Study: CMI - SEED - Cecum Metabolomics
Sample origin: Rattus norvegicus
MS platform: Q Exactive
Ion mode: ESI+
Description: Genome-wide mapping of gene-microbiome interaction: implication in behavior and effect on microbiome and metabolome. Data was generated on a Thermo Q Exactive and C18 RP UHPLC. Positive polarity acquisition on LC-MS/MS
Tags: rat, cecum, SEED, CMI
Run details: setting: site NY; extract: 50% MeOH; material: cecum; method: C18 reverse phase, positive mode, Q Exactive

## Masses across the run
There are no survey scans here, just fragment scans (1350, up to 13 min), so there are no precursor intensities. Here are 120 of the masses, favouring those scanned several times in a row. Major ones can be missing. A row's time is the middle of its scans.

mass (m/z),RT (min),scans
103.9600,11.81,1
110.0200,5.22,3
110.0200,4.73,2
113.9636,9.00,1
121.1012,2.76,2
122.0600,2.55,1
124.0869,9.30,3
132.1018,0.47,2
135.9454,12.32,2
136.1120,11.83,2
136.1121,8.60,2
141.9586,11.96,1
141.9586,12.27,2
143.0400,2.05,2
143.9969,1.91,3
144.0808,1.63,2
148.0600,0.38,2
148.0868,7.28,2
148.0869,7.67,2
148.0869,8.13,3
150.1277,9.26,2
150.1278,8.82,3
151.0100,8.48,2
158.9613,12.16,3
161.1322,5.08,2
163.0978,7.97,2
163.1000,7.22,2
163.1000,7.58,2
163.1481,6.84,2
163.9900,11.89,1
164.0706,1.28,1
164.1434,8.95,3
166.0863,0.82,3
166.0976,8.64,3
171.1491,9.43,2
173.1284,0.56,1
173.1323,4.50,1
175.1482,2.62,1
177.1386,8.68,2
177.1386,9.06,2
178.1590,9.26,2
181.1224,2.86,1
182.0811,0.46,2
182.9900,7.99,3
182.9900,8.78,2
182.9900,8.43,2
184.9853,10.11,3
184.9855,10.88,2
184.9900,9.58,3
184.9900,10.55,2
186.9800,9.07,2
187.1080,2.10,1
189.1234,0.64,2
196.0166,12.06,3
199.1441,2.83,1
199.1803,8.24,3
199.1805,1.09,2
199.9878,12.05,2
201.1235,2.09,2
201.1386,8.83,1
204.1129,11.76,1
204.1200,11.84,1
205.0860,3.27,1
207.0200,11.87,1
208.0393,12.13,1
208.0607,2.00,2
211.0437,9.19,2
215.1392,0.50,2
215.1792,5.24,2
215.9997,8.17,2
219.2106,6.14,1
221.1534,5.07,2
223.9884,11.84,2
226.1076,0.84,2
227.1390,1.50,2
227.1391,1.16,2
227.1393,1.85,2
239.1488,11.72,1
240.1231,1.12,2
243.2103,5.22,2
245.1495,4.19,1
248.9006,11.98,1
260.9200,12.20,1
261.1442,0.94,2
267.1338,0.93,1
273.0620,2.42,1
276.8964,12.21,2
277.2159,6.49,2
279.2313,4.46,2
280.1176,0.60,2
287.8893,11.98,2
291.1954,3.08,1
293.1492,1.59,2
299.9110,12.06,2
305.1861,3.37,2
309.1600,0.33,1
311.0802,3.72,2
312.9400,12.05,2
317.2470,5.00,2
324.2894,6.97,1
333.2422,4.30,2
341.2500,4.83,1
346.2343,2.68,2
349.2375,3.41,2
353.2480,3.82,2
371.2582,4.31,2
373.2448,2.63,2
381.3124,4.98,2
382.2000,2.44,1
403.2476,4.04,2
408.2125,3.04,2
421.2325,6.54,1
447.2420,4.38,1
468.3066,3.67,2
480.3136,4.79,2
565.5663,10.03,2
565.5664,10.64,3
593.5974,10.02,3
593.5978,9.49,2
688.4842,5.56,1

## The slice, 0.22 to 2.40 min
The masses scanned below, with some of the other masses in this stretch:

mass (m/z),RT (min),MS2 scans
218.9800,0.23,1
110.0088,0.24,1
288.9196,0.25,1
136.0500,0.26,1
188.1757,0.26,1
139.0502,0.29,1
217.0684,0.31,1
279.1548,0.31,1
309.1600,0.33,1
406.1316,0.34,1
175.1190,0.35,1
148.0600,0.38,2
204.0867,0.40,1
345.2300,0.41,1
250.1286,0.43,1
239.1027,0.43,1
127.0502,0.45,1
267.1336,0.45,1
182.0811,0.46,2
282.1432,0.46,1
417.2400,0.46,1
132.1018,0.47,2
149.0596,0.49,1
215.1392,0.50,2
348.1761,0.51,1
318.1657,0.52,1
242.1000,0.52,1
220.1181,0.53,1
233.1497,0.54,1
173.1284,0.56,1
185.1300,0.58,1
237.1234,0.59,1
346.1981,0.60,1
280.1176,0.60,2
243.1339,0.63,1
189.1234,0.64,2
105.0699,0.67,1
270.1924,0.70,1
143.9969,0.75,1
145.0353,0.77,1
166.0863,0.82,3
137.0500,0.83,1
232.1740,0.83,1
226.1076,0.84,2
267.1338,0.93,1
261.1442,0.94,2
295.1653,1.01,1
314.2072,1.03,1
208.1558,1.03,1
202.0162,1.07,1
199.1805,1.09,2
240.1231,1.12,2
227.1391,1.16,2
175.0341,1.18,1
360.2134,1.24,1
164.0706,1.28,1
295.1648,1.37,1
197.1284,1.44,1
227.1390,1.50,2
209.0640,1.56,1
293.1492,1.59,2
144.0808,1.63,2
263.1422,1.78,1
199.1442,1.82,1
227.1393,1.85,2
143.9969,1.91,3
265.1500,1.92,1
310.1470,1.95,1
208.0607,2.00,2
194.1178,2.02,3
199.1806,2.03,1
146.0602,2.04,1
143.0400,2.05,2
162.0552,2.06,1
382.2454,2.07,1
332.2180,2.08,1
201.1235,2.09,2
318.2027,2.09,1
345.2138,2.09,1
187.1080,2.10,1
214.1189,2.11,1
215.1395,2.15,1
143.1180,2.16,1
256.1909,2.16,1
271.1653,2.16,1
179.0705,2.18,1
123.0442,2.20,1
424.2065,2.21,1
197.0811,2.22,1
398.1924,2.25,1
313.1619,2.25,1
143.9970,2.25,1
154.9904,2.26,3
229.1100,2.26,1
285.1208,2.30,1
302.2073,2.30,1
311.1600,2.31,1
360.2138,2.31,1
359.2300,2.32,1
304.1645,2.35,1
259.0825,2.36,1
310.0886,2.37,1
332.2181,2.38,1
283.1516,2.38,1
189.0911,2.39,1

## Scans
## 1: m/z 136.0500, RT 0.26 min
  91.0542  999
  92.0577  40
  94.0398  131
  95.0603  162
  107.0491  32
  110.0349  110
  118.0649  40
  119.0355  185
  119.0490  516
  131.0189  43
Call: Losses from the precursor: C2H2O to 94.0398. Small ions: 110.0349 C4H4N3O+, 94.0398 C4H4N3+, 91.0542 C7H7+.

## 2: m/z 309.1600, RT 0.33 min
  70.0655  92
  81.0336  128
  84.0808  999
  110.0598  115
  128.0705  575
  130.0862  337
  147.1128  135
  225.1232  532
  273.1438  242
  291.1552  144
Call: Small ions: 147.1128 C6H15N2O2+, 130.0862 C6H12NO2+, 128.0705 C6H10NO2+, 110.0598 C6H8NO+, 84.0808 C5H10N+, 81.0336 C5H5O+, 70.0655 C4H8N+.

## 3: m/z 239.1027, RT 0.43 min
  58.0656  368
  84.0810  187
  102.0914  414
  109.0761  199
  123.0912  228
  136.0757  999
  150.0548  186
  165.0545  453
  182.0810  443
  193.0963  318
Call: [M+H]+ of C11H14N2O4; probably Gly-Tyr, NCC(=O)NC(Cc1ccc(O)cc1)C(=O)O or a near isomer. Confidence 0.74. Likely class: Carboxylic acids and derivatives.
Peak formulas, by exact mass: 58.0656 C3H8N+; 84.0810 C5H10N+; 102.0914 C5H12NO+; 109.0761 C6H9N2+; 123.0912 C7H11N2+; 136.0757 C8H10NO+; 150.0548 C8H8NO2+ loss of C3H7NO2; 165.0545 C9H9O3+ loss of C2H6N2O; 182.0810 C9H12NO3+ loss of C2H3NO; 193.0963 C10H13N2O2+ loss of CH2O2

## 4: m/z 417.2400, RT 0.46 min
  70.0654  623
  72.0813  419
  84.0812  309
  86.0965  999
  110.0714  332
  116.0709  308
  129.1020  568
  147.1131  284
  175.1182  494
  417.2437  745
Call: Small ions: 147.1131 C6H15N2O2+, 129.1020 C6H13N2O+, 116.0709 C5H10NO2+, 110.0714 C5H8N3+, 86.0965 C5H12N+, 84.0812 C5H10N+, 72.0813 C4H10N+, 70.0654 C4H8N+.

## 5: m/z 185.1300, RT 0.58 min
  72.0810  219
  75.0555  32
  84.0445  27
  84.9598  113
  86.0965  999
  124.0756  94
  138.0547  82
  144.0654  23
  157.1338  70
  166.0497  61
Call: Ion C9H17N2O2+, likely [M+H]+ of C9H16N2O2; structure open. Confidence 0.81. Likely class: Carboxylic acids and derivatives.
Peak formulas, by exact mass: 72.0810 C4H10N+; 86.0965 C5H12N+ loss of C4H5NO2; 124.0756 C7H10NO+ loss of C2H7NO; 157.1338 C8H17N2O+ loss of CO

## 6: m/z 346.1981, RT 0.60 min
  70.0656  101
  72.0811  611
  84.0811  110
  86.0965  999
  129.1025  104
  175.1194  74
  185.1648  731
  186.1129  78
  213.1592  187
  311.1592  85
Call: Tentatively Leu-Asp-Val, CC(C)CC(N)C(=O)NC(CC(=O)O)C(=O)NC(C(=O)O)C(C)C or a related isomer (C15H27N3O6, [M+H]+). Confidence 0.51. Likely class: Polypeptides.
Peak formulas, by exact mass: 70.0656 C4H8N+; 72.0811 C4H10N+; 84.0811 C5H10N+; 86.0965 C5H12N+; 129.1025 C6H13N2O+; 185.1648 C10H21N2O+; 186.1129 C9H16NO3+; 213.1592 C11H21N2O2+; 311.1592 C15H23N2O5+ loss of H2O + NH3

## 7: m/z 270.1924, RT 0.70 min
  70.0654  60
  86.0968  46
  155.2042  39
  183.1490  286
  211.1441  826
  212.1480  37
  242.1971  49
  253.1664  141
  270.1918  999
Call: Tentatively cyclo(L-Leu-Arg), CC(C)CC1NC(=O)C(CCCNC(=N)N)NC1=O or a related isomer (C12H23N5O2, [M+H]+). Confidence 0.51. Likely class: Carboxylic acids and derivatives.
Peak formulas, by exact mass: 70.0654 C4H8N+; 86.0968 C5H12N+; 183.1490 C10H19N2O+ loss of C2H5N3O; 211.1441 C11H19N2O2+ loss of CH5N3; 242.1971 C11H24N5O+ loss of CO; 253.1664 C12H21N4O2+ loss of NH3; 270.1918 C12H24N5O2+ (precursor)
Ranked candidates for C12H23N5O2 [M+H]+: cyclo(L-Leu-Arg), CC(C)CC1NC(=O)C(CCCNC(=N)N)NC1=O, p=0.44; CCC(C)C1NC(=O)C(CCCNC(=N)N)NC1=O (in silico), p=0.07; other, p=0.49

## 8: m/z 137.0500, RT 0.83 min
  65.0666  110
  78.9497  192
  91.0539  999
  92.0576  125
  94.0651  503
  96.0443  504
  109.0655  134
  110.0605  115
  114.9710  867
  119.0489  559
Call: No annotation.

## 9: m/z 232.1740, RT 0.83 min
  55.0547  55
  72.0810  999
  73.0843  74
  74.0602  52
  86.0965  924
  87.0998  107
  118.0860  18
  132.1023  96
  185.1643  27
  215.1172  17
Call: Tentatively ValylIsoleucine, CCC(C)C(NC(=O)C(N)C(C)C)C(=O)O or a related isomer (C11H22N2O3, [M+H]+). Confidence 0.50. Likely class: Carboxylic acids and derivatives. The selected precursor is its M+1 isotope peak.

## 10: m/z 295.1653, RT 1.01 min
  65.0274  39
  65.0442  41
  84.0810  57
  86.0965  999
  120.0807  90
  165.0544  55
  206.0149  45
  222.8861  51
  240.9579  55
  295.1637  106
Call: Tentatively H-Leu-Tyr-OH, CC(C)CC(N)C(=O)NC(Cc1ccc(O)cc1)C(=O)O or a related isomer (C15H22N2O4, [M+H]+). Confidence 0.52. Likely class: Carboxylic acids and derivatives.
Peak formulas, by exact mass: 84.0810 C5H10N+; 86.0965 C5H12N+; 120.0807 C8H10N+; 165.0544 C9H9O3+; 295.1637 C15H23N2O4+ (precursor)

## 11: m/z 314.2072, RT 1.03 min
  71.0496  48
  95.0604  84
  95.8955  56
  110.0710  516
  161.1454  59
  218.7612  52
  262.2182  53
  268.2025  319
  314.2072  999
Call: Ion C15H28N3O4+, likely [M+H]+ of C15H27N3O4; structure open. Confidence 0.85. Likely class: Azoles.
Peak formulas, by exact mass: 71.0496 C4H7O+; 95.0604 C5H7N2+; 110.0710 C5H8N3+; 268.2025 C14H26N3O2+ loss of CH2O2; 314.2072 C15H28N3O4+ (precursor)

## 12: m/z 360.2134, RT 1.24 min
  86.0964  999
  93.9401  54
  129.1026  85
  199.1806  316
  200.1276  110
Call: Ion C16H30N3O6+, likely [M+H]+ of C16H29N3O6; structure open. Confidence 0.97.
Peak formulas, by exact mass: 86.0964 C5H12N+; 129.1026 C6H13N2O+; 199.1806 C11H23N2O+; 200.1276 C10H18NO3+
Ranked candidates for C16H29N3O6 [M+H]+: Leu-Leu-Asp, CC(C)CC(N)C(=O)NC(CC(C)C)C(=O)NC(CC(=O)O)C(=O)O, p=0.16; other, p=0.84

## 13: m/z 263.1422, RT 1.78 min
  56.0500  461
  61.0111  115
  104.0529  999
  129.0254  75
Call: Ion C11H23N2O3S+, likely [M+H]+ of C11H22N2O3S; structure open. Confidence 0.98. Likely class: Carboxylic acids and derivatives.
Peak formulas, by exact mass: 56.0500 C3H6N+; 61.0111 C2H5S+; 104.0529 C4H10NS+

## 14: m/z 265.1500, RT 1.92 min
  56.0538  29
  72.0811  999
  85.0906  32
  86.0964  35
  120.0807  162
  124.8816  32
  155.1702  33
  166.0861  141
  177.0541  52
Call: Small ions: 120.0807 C8H10N+, 72.0811 C4H10N+. Candidate ion formulas, none certain: C9H21N4O5+, score 0.14.

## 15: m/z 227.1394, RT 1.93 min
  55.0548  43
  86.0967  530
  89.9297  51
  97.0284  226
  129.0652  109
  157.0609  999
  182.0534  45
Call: Tentatively pentobarbital, CCCC(C)C1(CC)C(=O)NC(=O)NC1=O (C11H18N2O3, [M+H]+). Confidence 0.59.
Peak formulas, by exact mass: 55.0548 C4H7+; 86.0967 C5H12N+; 97.0284 C5H5O2+; 129.0652 C5H9N2O2+ loss of C6H10O; 157.0609 C6H9N2O3+ loss of C5H10
Ranked candidates for C11H18N2O3 [M+H]+: pentobarbital, CCCC(C)C1(CC)C(=O)NC(=O)NC1=O, p=0.59; Amobarbital, CCC1(CCC(C)C)C(=O)N=C(O)NC1=O, p=0.14; 5-ethyl-5-pentan-3-yl-1,3-diazinane-2,4,6-trione, CCC(CC)C1(CC)C(=O)NC(=O)NC1=O, p=0.08; other, p=0.19

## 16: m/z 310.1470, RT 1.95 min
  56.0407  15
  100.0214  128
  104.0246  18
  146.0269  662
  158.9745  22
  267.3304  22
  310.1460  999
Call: Ion formula probably C16H24NO3S+. This scan alone may not settle the call. Confidence 0.77.
Peak formulas, by exact mass: 100.0214 C4H6NS+; 146.0269 C5H8NO2S+; 310.1460 C16H24NO3S+ (precursor)

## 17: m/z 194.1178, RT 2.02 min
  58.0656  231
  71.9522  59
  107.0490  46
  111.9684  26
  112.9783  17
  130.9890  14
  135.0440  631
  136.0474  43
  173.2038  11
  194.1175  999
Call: Tentatively (4-carboxyphenyl)methyl-trimethylazanium, C[N+](C)(C)Cc1ccc(C(=O)O)cc1 (C11H16NO2, [M]+). Confidence 0.57.
Peak formulas, by exact mass: 58.0656 C3H8N+; 107.0490 C7H7O+ loss of C4H9NO; 135.0440 C8H7O2+ loss of C3H9N; 194.1175 C11H16NO2+ (precursor)
Ranked candidates for C11H16NO2 [M]+: (4-carboxyphenyl)methyl-trimethylazanium, C[N+](C)(C)Cc1ccc(C(=O)O)cc1, p=0.57; (3-carboxyphenyl)methyl-trimethylazanium, C[N+](C)(C)Cc1cccc(C(=O)O)c1, p=0.06; other, p=0.37

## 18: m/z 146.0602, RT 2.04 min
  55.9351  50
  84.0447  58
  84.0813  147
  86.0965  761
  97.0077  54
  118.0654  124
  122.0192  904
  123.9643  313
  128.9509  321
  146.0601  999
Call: Ion formula probably C9H8NO+. May be an in-source fragment. Some main peaks are unassigned, so the spectrum may be mixed.

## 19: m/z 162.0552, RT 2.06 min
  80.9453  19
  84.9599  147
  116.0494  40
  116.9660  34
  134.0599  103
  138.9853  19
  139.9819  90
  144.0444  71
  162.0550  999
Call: Ion C9H8NO2+, likely [M+H]+ of C9H7NO2; structure open.

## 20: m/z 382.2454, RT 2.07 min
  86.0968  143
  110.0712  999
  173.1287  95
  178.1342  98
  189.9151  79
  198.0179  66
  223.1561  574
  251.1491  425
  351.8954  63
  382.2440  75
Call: Ion C18H32N5O4+, likely [M+H]+ of C18H31N5O4; structure open. Confidence 0.97. Likely class: Polypeptides.
Peak formulas, by exact mass: 86.0968 C5H12N+; 110.0712 C5H8N3+; 173.1287 C8H17N2O2+; 178.1342 C10H16N3+; 223.1561 C11H19N4O+; 382.2440 C18H32N5O4+ (precursor)
Ranked candidates for C18H31N5O4 [M+H]+: CC(C)CC(NC(=O)C(CC(C)C)NC(=O)C(N)Cc1cnc[nH]1)C(=O)O, p=0.16; CCC(C)C(NC(=O)C(CC(C)C)NC(=O)C(N)Cc1cnc[nH]1)C(=O)O, p=0.08; CCC(C)C(NC(=O)C(NC(=O)C(N)Cc1cnc[nH]1)C(C)CC)C(=O)O, p=0.08; CCC(C)C(NC(=O)C(N)Cc1cnc[nH]1)C(=O)NC(CC(C)C)C(=O)O, p=0.06; other, p=0.62

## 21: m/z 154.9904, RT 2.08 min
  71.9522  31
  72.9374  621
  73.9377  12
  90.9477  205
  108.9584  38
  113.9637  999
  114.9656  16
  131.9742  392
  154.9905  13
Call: Likely inorganic or metal-containing ion. Confidence 0.80.

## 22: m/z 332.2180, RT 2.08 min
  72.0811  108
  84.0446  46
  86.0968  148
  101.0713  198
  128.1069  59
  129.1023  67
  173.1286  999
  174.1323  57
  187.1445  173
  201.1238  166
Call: Ion C15H30N3O5+, likely [M+H]+ of C15H29N3O5; structure open. Confidence 0.97.
Peak formulas, by exact mass: 72.0811 C4H10N+; 84.0446 C4H6NO+; 86.0968 C5H12N+; 101.0713 C4H9N2O+; 128.1069 C7H14NO+; 129.1023 C6H13N2O+; 173.1286 C8H17N2O2+; 187.1445 C9H19N2O2+; 201.1238 C9H17N2O3+
Ranked candidates for C15H29N3O5 [M+H]+: Thr-Val-Leu, CC(C)CC(NC(=O)C(NC(=O)C(N)C(C)O)C(C)C)C(=O)O, p=0.20; Thr-Val-Ile, CCC(C)C(NC(=O)C(NC(=O)C(N)C(C)O)C(C)C)C(=O)O, p=0.14; other, p=0.66

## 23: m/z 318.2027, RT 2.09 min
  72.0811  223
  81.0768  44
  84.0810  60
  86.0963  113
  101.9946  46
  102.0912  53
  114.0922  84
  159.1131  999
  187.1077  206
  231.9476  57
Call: Ion C14H28N3O5+, likely [M+H]+ of C14H27N3O5; structure open. Confidence 0.98. Likely class: Carboxylic acids and derivatives.
Peak formulas, by exact mass: 72.0811 C4H10N+; 84.0810 C5H10N+; 86.0963 C5H12N+; 102.0912 C5H12NO+; 114.0922 C6H12NO+; 159.1131 C7H15N2O2+; 187.1077 C8H15N2O3+
Ranked candidates for C14H27N3O5 [M+H]+: Ser-Val-Leu, CC(C)CC(NC(=O)C(NC(=O)C(N)CO)C(C)C)C(=O)O, p=0.15; Ser-Val-Ile, CCC(C)C(NC(=O)C(NC(=O)C(N)CO)C(C)C)C(=O)O, p=0.12; other, p=0.73

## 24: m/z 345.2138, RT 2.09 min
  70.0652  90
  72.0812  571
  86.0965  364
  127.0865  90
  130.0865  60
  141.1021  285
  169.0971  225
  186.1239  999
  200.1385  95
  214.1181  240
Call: Ion C15H29N4O5+, likely [M+H]+ of C15H28N4O5; structure open. Confidence 0.97.
Peak formulas, by exact mass: 70.0652 C4H8N+; 72.0812 C4H10N+; 86.0965 C5H12N+; 127.0865 C6H11N2O+; 130.0865 C6H12NO2+; 141.1021 C7H13N2O+; 169.0971 C8H13N2O2+; 186.1239 C8H16N3O2+; 200.1385 C9H18N3O2+; 214.1181 C9H16N3O3+
Ranked candidates for C15H28N4O5 [M+H]+: Asn-Val-Ile, CCC(C)C(NC(=O)C(NC(=O)C(N)CC(N)=O)C(C)C)C(=O)O, p=0.11; Asn-Val-Leu, CC(C)CC(NC(=O)C(NC(=O)C(N)CC(N)=O)C(C)C)C(=O)O, p=0.05; other, p=0.84

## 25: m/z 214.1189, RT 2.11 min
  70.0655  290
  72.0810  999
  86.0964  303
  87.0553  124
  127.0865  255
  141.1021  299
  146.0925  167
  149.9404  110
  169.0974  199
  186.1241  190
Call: Ion formula C9H16N3O3+; adduct and structure open. Confidence 0.92. Likely class: Carboxylic acids and derivatives.
Peak formulas, by exact mass: 70.0655 C4H8N+; 72.0810 C4H10N+; 86.0964 C5H12N+; 87.0553 C3H7N2O+; 127.0865 C6H11N2O+ loss of C3H5NO2; 141.1021 C7H13N2O+ loss of C2H3NO2; 146.0925 C5H12N3O2+ loss of C4H4O; 169.0974 C8H13N2O2+ loss of CH3NO; 186.1241 C8H16N3O2+ loss of CO
Ranked candidates: Asn-Val, CC(C)C(NC(=O)C(N)CC(N)=O)C(=O)O as [M+H-H2O]+, p=0.14; 2-[(2S,5S)-3,6-dioxo-5-propan-2-ylpiperazin-2-yl]acetamide, CC(C)C1NC(=O)C(CC(N)=O)NC1=O as [M+H]+ (in silico), p=0.07; other, p=0.79

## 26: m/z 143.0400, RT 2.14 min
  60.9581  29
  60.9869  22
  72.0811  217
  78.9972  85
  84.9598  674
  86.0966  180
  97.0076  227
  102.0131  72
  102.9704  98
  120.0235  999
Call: Unknown.

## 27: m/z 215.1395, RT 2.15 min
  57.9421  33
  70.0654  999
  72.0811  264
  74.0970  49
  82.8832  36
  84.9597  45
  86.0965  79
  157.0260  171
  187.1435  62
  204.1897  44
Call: Ion C10H19N2O3+, likely [M+H]+ of C10H18N2O3; structure open. Confidence 0.96. Likely class: Carboxylic acids and derivatives.
Peak formulas, by exact mass: 70.0654 C4H8N+; 72.0811 C4H10N+; 74.0970 C4H12N+; 86.0965 C5H12N+; 187.1435 C9H19N2O2+ loss of CO
Ranked candidates for C10H18N2O3 [M+H]+: H-Pro-Val-OH, CC(C)C(NC(=O)C1CCCN1)C(=O)O, p=0.31; other, p=0.69

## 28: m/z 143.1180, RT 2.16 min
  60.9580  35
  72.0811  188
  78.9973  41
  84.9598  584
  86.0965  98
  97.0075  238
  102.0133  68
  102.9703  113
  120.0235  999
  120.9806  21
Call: Ion C7H15N2O+, likely [M+H]+ of C7H14N2O; structure open. Some main peaks are unassigned, so the spectrum may be mixed.

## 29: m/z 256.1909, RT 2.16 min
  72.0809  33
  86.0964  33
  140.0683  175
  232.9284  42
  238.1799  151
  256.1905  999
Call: Ion formula probably C14H26NO3+.

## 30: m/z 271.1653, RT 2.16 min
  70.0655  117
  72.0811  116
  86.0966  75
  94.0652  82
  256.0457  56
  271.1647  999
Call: Ion formula probably C13H23N2O4+. This scan alone may not settle the call. Confidence 0.71.
Peak formulas, by exact mass: 70.0655 C4H8N+; 72.0811 C4H10N+; 86.0966 C5H12N+; 94.0652 C6H8N+; 271.1647 C13H23N2O4+ (precursor)

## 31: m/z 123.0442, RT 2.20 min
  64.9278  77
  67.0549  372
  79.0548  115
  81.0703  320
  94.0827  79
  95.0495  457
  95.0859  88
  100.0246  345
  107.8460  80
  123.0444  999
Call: Ion formula C7H7O2+; adduct and structure open.

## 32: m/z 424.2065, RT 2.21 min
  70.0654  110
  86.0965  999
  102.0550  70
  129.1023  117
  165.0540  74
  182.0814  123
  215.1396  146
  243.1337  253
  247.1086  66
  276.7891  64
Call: Tentatively Glu-Leu-Tyr, CC(C)CC(NC(=O)C(N)CCC(=O)O)C(=O)NC(Cc1ccc(O)cc1)C(=O)O or a related isomer (C20H29N3O7, [M+H]+). Confidence 0.52. Likely class: Polypeptides.
Peak formulas, by exact mass: 70.0654 C4H8N+; 86.0965 C5H12N+; 102.0550 C4H8NO2+; 129.1023 C6H13N2O+; 165.0540 C9H9O3+; 182.0814 C9H12NO3+; 215.1396 C10H19N2O3+; 243.1337 C11H19N2O4+; 247.1086 C13H15N2O3+
Ranked candidates for C20H29N3O7 [M+H]+: Glu-Leu-Tyr, CC(C)CC(NC(=O)C(N)CCC(=O)O)C(=O)NC(Cc1ccc(O)cc1)C(=O)O, p=0.07; Leu-Glu-Tyr, CC(C)CC(N)C(=O)NC(CCC(=O)O)C(=O)NC(Cc1ccc(O)cc1)C(=O)O, p=0.05; Glu-Ile-Tyr, CCC(C)C(NC(=O)C(N)CCC(=O)O)C(=O)NC(Cc1ccc(O)cc1)C(=O)O, p=0.04; Ile-Glu-Tyr, CCC(C)C(N)C(=O)NC(CCC(=O)O)C(=O)NC(Cc1ccc(O)cc1)C(=O)O, p=0.03; other, p=0.81

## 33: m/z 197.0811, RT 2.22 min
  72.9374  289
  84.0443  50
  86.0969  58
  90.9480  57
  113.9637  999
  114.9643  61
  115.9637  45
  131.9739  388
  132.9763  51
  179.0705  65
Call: Likely inorganic or metal-containing ion. This scan alone may not settle the call. Confidence 0.78.

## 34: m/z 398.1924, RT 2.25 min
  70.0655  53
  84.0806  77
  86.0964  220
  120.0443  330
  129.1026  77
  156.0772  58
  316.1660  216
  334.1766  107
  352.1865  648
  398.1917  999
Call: Losses from the precursor: CH2O2 to 352.1865, CH2O2 + H2O to 334.1766. Candidate ion formulas, none certain: C18H28N3O7+, score 0.75. If right, neutral C18H27N3O7, [M+H]+. Assuming C18H28N3O7+: peaks explained: 352.1865 C17H26N3O5+, 334.1766 C17H24N3O4+, 316.1660 C17H22N3O3+, 156.0772 C6H10N3O2+, 129.1026 C6H13N2O+, 120.0443 C7H6NO+, 86.0964 C5H12N+, 84.0806 C5H10N+, 70.0655 C4H8N+.

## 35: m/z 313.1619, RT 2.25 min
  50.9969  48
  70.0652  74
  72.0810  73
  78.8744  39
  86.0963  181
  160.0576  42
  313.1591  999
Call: Small ions: 86.0963 C5H12N+, 72.0810 C4H10N+, 70.0652 C4H8N+.

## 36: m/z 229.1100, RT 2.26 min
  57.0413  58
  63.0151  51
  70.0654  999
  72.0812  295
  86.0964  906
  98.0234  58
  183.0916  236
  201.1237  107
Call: Small ions: 86.0964 C5H12N+, 72.0812 C4H10N+, 70.0654 C4H8N+. Candidate ion formulas, none certain: C11H18ClN2O+, score 0.37.

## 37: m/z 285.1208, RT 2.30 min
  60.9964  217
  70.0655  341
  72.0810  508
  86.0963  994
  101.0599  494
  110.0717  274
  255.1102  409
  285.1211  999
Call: Ion C14H18N2NaO3+, likely [M+Na]+ of C14H18N2O3; structure open. This scan alone may not settle the call. Confidence 0.75.
Peak formulas, by exact mass: 70.0655 C4H8N+; 72.0810 C4H10N+; 86.0963 C5H12N+; 101.0599 C5H9O2+; 255.1102 C13H16N2NaO2+ loss of CH2O; 285.1211 C14H18N2NaO3+ (precursor)

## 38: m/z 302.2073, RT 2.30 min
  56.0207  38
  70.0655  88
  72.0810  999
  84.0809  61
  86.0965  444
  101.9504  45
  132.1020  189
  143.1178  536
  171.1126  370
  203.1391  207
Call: Ion C14H28N3O4+, likely [M+H]+ of C14H27N3O4; structure open. Confidence 0.97.
Peak formulas, by exact mass: 70.0655 C4H8N+; 72.0810 C4H10N+; 84.0809 C5H10N+; 86.0965 C5H12N+; 132.1020 C6H14NO2+; 143.1178 C7H15N2O+; 171.1126 C8H15N2O2+; 203.1391 C9H19N2O3+ loss of C5H9NO
Ranked candidates for C14H27N3O4 [M+H]+: Ala-Val-Ile, CCC(C)C(NC(=O)C(NC(=O)C(C)N)C(C)C)C(=O)O, p=0.17; Ala-Val-Leu, CC(C)CC(NC(=O)C(NC(=O)C(C)N)C(C)C)C(=O)O, p=0.12; other, p=0.71

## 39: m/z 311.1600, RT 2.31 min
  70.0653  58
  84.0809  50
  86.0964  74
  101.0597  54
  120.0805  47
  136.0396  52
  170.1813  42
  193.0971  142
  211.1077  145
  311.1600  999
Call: Ion formula probably C15H23N2O5+. This scan alone may not settle the call. Confidence 0.70.
Peak formulas, by exact mass: 70.0653 C4H8N+; 84.0809 C5H10N+; 86.0964 C5H12N+; 101.0597 C5H9O2+; 120.0805 C8H10N+; 136.0396 C7H6NO2+; 193.0971 C10H13N2O2+; 211.1077 C10H15N2O3+; 311.1600 C15H23N2O5+ (precursor)

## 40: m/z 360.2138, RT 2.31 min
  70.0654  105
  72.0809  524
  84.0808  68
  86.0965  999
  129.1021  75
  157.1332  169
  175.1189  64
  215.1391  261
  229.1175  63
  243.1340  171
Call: Tentatively Ile-Glu-Val, CCC(C)C(N)C(=O)NC(CCC(=O)O)C(=O)NC(C(=O)O)C(C)C or a related isomer (C16H29N3O6, [M+H]+). Confidence 0.52.
Peak formulas, by exact mass: 70.0654 C4H8N+; 72.0809 C4H10N+; 84.0808 C5H10N+; 86.0965 C5H12N+; 129.1021 C6H13N2O+; 157.1332 C8H17N2O+; 215.1391 C10H19N2O3+; 229.1175 C10H17N2O4+; 243.1340 C11H19N2O4+
Ranked candidates for C16H29N3O6 [M+H]+: Ile-Glu-Val, CCC(C)C(N)C(=O)NC(CCC(=O)O)C(=O)NC(C(=O)O)C(C)C, p=0.43; Leu-Glu-Val, CC(C)CC(N)C(=O)NC(CCC(=O)O)C(=O)NC(C(=O)O)C(C)C, p=0.09; other, p=0.48

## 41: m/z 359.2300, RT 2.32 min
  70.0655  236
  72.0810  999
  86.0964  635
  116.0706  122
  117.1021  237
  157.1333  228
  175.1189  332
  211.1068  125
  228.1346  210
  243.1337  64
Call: Ion C16H31N4O5+, likely [M+H]+ of C16H30N4O5; structure open. Confidence 0.95.
Peak formulas, by exact mass: 70.0655 C4H8N+; 72.0810 C4H10N+; 86.0964 C5H12N+; 116.0706 C5H10NO2+; 117.1021 C5H13N2O+; 157.1333 C8H17N2O+; 175.1189 C6H15N4O2+; 211.1068 C10H15N2O3+; 228.1346 C10H18N3O3+; 243.1337 C11H19N2O4+
Ranked candidates for C16H30N4O5 [M+H]+: Val-Gln-Ile, CCC(C)C(NC(=O)C(CCC(N)=O)NC(=O)C(N)C(C)C)C(=O)O, p=0.15; Val-Gln-Leu, CC(C)CC(NC(=O)C(CCC(N)=O)NC(=O)C(N)C(C)C)C(=O)O, p=0.13; other, p=0.72

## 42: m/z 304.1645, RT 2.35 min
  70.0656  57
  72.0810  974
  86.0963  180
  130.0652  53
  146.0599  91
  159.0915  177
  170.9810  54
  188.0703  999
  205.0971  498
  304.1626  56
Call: Putatively Val-trp (C16H21N3O3, [M+H]+): CC(C)C(N)C(=O)NC(Cc1c[nH]c2ccccc12)C(=O)O. Class: Organic acids and derivatives / Carboxylic acids and derivatives.
Peak formulas, by exact mass: 70.0656 C4H8N+; 72.0810 C4H10N+ valine immonium; 86.0963 C5H12N+; 130.0652 C9H8N+ indolylmethyl (quinolinium); 146.0599 C9H8NO+; 159.0915 C10H11N2+ tryptophan immonium; 188.0703 C11H10NO2+; 205.0971 C11H13N2O2+ loss of C5H9NO; 304.1626 C16H22N3O3+ (precursor)

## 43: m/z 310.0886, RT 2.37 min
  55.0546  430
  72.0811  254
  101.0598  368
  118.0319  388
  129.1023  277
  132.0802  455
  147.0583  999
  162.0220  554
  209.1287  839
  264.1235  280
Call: Small ions: 132.0802 C9H10N+, 101.0598 C5H9O2+, 72.0811 C4H10N+, 55.0546 C4H7+.

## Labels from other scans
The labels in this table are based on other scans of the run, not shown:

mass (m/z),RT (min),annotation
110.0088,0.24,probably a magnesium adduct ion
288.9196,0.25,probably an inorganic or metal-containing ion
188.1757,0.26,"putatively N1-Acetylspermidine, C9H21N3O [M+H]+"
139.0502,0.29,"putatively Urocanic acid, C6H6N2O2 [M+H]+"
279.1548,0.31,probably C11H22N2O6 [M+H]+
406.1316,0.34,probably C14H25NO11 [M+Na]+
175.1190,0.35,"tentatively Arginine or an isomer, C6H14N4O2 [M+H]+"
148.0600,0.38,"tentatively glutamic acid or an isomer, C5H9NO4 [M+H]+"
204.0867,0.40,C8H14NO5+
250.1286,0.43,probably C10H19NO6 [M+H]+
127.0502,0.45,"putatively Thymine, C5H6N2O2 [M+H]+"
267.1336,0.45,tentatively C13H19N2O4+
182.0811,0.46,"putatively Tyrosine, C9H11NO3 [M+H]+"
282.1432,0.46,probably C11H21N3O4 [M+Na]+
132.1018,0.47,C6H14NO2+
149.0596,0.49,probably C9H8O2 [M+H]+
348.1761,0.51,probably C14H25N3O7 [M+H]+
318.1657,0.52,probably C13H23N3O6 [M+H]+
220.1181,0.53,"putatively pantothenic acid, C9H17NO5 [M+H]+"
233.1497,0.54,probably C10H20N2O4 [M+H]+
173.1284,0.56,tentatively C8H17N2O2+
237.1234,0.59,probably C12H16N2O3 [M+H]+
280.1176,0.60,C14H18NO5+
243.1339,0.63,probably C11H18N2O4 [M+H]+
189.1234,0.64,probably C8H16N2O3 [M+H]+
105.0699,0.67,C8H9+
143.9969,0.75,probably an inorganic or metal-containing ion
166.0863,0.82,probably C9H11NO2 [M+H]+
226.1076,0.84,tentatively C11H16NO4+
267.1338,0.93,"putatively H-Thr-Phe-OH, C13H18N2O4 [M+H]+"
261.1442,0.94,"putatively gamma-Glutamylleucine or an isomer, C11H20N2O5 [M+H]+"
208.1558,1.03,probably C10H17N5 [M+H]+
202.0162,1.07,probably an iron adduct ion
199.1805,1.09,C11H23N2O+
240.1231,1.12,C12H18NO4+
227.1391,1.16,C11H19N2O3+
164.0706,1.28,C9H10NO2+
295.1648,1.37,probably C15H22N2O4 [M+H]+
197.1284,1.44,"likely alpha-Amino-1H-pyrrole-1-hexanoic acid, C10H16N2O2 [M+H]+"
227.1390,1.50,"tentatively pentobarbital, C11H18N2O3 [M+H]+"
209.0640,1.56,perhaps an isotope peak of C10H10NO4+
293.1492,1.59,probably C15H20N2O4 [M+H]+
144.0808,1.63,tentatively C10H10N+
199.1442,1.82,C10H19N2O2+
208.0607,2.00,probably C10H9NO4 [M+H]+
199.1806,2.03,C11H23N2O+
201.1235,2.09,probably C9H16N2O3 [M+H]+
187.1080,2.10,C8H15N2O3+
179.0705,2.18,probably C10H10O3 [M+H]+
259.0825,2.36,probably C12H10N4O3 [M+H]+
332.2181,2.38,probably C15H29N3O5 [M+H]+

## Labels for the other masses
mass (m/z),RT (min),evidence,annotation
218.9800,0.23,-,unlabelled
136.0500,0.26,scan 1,unlabelled
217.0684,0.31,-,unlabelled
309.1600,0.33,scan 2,unlabelled
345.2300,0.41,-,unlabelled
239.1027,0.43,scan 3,"likely Gly-Tyr or an isomer, C11H14N2O4 [M+H]+"
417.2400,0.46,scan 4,unlabelled
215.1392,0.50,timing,probably [M+H-H2O]+ of the molecule that gives 233.1497 (C10H20N2O4)
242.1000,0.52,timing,probably [M+Na]+ of the molecule that gives 220.1181 (putatively pantothenic acid)
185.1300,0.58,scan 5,probably C9H16N2O2 [M+H]+
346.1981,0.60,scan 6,"tentatively Leu-Asp-Val or an isomer, C15H27N3O6 [M+H]+"
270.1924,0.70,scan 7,"tentatively cyclo(L-Leu-Arg) or an isomer, C12H23N5O2 [M+H]+"
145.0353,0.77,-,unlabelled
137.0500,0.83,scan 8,unlabelled
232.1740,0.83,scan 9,perhaps an isotope peak of C11H23N2O3+
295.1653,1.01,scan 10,"tentatively H-Leu-Tyr-OH or an isomer, C15H22N2O4 [M+H]+"
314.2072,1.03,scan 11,probably C15H27N3O4 [M+H]+
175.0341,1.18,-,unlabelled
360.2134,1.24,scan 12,probably C16H29N3O6 [M+H]+
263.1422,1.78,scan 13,probably C11H22N2O3S [M+H]+
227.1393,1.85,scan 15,"tentatively pentobarbital, C11H18N2O3 [M+H]+"
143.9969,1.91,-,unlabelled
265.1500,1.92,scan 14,unlabelled
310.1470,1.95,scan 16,tentatively C16H24NO3S+
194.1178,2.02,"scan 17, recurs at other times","tentatively (4-carboxyphenyl)methyl-trimethylazanium, C11H16NO2 [M]+, usually a lab contaminant (perhaps background, or a peak's tail)"
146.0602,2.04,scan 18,tentatively C9H8NO+ (the spectrum may be mixed)
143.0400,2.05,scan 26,unlabelled
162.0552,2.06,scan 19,probably C9H7NO2 [M+H]+
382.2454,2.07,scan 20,probably C18H31N5O4 [M+H]+
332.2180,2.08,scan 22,probably C15H29N3O5 [M+H]+
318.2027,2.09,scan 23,probably C14H27N3O5 [M+H]+
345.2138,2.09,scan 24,probably C15H28N4O5 [M+H]+
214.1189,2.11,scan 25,C9H16N3O3+
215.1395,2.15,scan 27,probably C10H18N2O3 [M+H]+
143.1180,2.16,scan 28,probably C7H14N2O [M+H]+ (the spectrum may be mixed)
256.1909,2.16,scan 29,tentatively C14H26NO3+
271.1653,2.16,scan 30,tentatively C13H23N2O4+
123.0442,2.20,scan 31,probably C7H7O2+
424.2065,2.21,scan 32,"tentatively Glu-Leu-Tyr or an isomer, C20H29N3O7 [M+H]+"
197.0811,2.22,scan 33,probably an inorganic or metal-containing ion
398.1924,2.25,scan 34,unlabelled
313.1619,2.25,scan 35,unlabelled
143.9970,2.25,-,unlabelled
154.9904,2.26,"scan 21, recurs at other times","probably an inorganic or metal-containing ion (perhaps background, or a peak's tail)"
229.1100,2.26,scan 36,unlabelled
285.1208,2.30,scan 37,probably C14H18N2O3 [M+Na]+
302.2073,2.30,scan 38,probably C14H27N3O4 [M+H]+
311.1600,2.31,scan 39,tentatively C15H23N2O5+
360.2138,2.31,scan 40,"tentatively Ile-Glu-Val or an isomer, C16H29N3O6 [M+H]+"
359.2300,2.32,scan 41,probably C16H30N4O5 [M+H]+
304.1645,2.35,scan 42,"putatively Val-trp, C16H21N3O3 [M+H]+"
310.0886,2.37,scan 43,unlabelled
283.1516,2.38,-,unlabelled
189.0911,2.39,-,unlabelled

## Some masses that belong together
- At 0.53 min, 2 masses probably come from one molecule, putatively pantothenic acid (C9H17NO5): 220.1181 [M+H]+ and 242.1000 [M+Na]+.
- At 0.54 min, 2 masses probably come from one molecule, C10H20N2O4: 233.1497 [M+H]+ and 215.1392 [M+H-H2O]+.